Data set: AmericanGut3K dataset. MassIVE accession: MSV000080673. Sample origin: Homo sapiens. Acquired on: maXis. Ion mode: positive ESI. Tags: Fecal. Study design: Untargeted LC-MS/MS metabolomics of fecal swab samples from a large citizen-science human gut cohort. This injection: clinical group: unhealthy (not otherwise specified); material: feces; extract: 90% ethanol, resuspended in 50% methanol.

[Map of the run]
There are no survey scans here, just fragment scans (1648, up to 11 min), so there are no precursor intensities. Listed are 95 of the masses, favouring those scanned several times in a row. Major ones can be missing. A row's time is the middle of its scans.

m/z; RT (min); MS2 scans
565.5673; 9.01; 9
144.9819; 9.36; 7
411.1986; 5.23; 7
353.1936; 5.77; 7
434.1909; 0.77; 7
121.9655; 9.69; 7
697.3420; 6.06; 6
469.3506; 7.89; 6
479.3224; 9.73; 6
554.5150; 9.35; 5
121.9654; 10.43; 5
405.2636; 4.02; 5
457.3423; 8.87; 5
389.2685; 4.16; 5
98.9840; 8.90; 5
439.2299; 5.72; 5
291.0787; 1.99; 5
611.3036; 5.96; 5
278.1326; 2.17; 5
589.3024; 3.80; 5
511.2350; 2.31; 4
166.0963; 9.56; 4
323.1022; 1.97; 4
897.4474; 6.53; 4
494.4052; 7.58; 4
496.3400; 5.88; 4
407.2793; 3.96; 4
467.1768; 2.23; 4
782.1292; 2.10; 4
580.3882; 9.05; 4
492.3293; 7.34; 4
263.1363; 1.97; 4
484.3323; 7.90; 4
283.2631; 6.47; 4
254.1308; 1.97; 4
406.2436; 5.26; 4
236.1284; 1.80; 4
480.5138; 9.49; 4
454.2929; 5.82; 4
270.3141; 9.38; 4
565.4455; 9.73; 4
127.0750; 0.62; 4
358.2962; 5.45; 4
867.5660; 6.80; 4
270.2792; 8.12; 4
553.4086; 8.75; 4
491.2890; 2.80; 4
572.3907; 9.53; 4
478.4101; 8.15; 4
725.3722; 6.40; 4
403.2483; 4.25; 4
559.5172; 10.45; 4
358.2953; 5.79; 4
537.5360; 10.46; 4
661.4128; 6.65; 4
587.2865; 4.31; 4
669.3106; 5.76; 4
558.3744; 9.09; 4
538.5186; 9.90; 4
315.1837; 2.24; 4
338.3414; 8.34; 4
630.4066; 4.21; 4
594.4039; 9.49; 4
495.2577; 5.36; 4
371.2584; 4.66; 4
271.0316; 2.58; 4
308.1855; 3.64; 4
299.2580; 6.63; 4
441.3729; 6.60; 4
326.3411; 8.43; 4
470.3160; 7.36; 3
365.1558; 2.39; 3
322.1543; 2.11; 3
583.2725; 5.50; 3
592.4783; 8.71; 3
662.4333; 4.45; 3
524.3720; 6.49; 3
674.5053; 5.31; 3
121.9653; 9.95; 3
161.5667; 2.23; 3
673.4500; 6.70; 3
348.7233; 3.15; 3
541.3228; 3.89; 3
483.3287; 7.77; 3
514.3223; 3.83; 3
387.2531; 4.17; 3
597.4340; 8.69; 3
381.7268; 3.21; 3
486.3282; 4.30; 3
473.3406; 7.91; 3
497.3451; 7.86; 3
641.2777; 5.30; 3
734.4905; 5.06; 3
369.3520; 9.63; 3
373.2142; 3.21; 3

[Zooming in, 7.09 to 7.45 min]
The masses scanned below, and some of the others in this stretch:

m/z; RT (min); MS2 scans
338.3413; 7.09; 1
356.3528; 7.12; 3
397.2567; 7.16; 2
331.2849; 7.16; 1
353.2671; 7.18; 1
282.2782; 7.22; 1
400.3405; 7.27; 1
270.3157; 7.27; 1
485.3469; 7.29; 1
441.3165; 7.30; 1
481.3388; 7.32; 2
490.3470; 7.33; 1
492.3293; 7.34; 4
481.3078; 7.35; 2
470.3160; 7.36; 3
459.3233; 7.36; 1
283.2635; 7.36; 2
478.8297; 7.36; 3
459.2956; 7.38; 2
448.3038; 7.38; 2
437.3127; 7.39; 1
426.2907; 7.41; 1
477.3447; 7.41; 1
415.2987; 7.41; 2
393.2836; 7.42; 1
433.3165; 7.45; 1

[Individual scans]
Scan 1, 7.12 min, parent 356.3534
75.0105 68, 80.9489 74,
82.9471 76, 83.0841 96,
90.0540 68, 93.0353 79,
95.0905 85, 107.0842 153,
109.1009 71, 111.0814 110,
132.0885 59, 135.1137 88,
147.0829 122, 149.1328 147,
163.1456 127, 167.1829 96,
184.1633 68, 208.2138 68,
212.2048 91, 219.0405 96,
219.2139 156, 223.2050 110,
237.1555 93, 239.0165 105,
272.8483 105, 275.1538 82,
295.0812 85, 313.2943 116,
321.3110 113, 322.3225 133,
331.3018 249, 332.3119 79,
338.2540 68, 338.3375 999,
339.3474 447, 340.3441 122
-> The ion is C22H46NO2+. This scan alone may not settle the call.

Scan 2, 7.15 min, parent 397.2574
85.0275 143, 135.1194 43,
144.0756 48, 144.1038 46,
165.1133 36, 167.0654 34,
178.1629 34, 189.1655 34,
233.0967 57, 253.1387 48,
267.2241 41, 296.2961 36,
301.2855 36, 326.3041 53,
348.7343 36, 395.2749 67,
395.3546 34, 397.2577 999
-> Ion formula probably C20H38NaO6+. This ion alone may not settle the call.

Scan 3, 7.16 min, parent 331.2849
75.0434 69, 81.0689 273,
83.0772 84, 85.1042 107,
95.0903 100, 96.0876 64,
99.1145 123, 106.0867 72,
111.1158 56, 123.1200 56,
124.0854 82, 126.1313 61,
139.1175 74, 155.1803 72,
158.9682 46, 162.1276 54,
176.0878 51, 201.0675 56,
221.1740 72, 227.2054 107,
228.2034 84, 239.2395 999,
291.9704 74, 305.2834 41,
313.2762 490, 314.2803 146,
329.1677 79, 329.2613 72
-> The ion is C19H39O4+. Some main peaks are unassigned, so the spectrum may be mixed.

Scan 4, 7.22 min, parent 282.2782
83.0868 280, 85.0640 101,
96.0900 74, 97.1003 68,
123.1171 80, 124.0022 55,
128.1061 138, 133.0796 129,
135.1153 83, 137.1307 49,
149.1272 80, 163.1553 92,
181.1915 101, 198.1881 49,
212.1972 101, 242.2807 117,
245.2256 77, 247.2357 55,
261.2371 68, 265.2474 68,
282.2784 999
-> Ion C18H36NO+, likely [M+H]+ of C18H35NO; structure open.

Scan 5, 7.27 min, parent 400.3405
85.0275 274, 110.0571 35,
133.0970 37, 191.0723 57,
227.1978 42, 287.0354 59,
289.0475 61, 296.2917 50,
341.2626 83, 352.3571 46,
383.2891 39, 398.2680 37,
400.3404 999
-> Ion formula probably C23H46NO4+.

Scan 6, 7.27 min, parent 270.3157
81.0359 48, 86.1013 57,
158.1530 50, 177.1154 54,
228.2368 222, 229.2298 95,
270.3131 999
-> Ion formula probably C18H40N+.

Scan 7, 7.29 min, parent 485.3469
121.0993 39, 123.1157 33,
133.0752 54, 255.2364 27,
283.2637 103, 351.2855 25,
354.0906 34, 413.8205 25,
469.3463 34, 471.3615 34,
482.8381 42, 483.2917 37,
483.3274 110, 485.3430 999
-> Ion formula probably C27H49O7+. This scan alone may not settle the call.

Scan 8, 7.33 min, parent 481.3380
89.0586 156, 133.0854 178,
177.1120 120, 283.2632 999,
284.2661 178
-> By mass alone: 89.0586 C4H9O2+. Ranked ion formulas (unconfirmed): C24H49O9+, score 0.49.

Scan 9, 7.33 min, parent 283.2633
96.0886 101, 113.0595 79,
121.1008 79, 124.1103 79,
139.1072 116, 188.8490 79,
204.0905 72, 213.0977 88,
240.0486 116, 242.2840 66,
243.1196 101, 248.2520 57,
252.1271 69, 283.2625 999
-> The ion is C18H35O2+. This scan alone may not settle the call.

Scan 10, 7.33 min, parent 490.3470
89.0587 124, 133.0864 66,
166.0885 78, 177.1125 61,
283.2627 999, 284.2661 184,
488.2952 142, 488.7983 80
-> By mass alone: 133.0864 C6H13O3+, 89.0587 C4H9O2+.

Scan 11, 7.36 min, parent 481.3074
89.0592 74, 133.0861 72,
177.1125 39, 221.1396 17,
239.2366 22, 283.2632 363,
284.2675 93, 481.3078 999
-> By mass alone: 133.0861 C6H13O3+, 89.0592 C4H9O2+.

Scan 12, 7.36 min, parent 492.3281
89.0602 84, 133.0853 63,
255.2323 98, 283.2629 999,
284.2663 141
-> Ion formula probably C28H46NO6+. This scan alone may not settle the call.
Peak formulas, by exact mass:
  255.2323 C16H31O2+
  283.2629 C18H35O2+

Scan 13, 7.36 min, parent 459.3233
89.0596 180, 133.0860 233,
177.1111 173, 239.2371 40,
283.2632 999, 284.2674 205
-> Ion formula probably C27H43N2O4+. This scan alone may not settle the call.
Peak formulas, by exact mass:
  239.2371 C16H31O+
  283.2632 C18H35O2+ (loss of C9H8N2O2)

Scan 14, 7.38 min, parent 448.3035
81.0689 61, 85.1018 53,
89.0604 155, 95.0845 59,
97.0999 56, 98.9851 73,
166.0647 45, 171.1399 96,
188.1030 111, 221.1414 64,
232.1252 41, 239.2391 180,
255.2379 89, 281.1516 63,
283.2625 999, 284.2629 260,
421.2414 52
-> Ion formula probably C26H42NO5+. This scan alone may not settle the call.
Peak formulas, by exact mass:
  81.0689 C6H9+
  85.1018 C6H13+
  95.0845 C7H11+
  166.0647 C12H8N+
  283.2625 C18H35O2+ (loss of C8H7NO3)

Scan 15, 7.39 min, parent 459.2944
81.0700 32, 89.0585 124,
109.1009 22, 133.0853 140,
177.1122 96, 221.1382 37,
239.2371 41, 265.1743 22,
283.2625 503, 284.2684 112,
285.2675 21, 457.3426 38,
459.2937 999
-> Ion formula probably C24H43O8+. This scan alone may not settle the call.
Peak formulas, by exact mass:
  81.0700 C6H9+
  89.0585 C4H9O2+
  109.1009 C8H13+
  133.0853 C6H13O3+
  177.1122 C8H17O4+
  221.1382 C10H21O5+
  239.2371 C16H31O+
  283.2625 C18H35O2+ (loss of C6H8O6)
  459.2937 C24H43O8+ (precursor)

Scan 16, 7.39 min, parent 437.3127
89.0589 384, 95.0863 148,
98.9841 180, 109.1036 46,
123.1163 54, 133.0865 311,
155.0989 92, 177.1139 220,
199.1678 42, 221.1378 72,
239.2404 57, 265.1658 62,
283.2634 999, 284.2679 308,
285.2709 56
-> By mass alone: 133.0865 C6H13O3+, 123.1163 C9H15+, 95.0863 C7H11+, 89.0589 C4H9O2+.

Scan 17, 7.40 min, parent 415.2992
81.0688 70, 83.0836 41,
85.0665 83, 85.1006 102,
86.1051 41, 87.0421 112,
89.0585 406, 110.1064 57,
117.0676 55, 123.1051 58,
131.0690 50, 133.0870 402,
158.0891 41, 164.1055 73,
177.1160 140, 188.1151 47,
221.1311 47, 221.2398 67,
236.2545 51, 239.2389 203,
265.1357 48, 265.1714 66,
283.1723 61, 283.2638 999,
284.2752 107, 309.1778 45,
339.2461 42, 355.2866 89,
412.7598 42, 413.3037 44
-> By mass alone: 89.0585 C4H9O2+, 85.1006 C6H13+.

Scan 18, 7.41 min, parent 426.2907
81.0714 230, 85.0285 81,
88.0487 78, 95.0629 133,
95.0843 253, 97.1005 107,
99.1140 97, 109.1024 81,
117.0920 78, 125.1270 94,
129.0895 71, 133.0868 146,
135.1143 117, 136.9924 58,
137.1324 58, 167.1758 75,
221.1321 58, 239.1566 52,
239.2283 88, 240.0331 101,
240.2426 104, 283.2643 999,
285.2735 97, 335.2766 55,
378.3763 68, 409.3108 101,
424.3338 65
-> By mass alone: 137.1324 C10H17+, 97.1005 C7H13+, 85.0285 C4H5O2+.

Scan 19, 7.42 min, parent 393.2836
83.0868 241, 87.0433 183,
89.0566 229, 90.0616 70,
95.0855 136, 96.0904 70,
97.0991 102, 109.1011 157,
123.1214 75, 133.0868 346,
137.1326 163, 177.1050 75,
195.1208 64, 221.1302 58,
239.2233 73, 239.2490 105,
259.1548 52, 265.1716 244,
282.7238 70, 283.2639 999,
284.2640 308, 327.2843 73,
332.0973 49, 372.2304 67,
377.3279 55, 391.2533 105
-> By mass alone: 137.1326 C10H17+, 109.1011 C8H13+, 95.0855 C7H11+, 87.0433 C4H7O2+.

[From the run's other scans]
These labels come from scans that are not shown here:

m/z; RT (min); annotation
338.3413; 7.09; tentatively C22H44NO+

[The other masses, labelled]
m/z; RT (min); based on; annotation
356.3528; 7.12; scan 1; probably C22H46NO2+
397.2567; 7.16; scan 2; tentatively C20H38NaO6+
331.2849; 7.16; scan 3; probably C19H39O4+ (the spectrum may be mixed)
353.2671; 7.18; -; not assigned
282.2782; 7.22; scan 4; probably C18H35NO [M+H]+
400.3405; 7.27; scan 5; tentatively C23H46NO4+
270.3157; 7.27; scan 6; tentatively C18H40N+
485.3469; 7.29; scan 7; tentatively C27H49O7+
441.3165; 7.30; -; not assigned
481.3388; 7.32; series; probably an ethoxylated polymer, one of a series 44.026 Da apart in neutral mass
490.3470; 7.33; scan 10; not assigned
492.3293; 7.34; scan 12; tentatively C28H46NO6+
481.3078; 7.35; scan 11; not assigned
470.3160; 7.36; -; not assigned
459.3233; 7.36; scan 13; tentatively C27H43N2O4+
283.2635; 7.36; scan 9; probably C18H35O2+
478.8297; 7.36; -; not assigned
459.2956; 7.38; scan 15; tentatively C24H43O8+
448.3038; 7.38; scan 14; tentatively C26H42NO5+
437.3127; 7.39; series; probably an ethoxylated polymer, one of a series 44.026 Da apart in neutral mass
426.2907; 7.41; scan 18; not assigned
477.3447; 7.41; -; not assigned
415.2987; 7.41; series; probably an ethoxylated polymer, one of a series 44.026 Da apart in neutral mass
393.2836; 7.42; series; probably an ethoxylated polymer, one of a series 44.026 Da apart in neutral mass
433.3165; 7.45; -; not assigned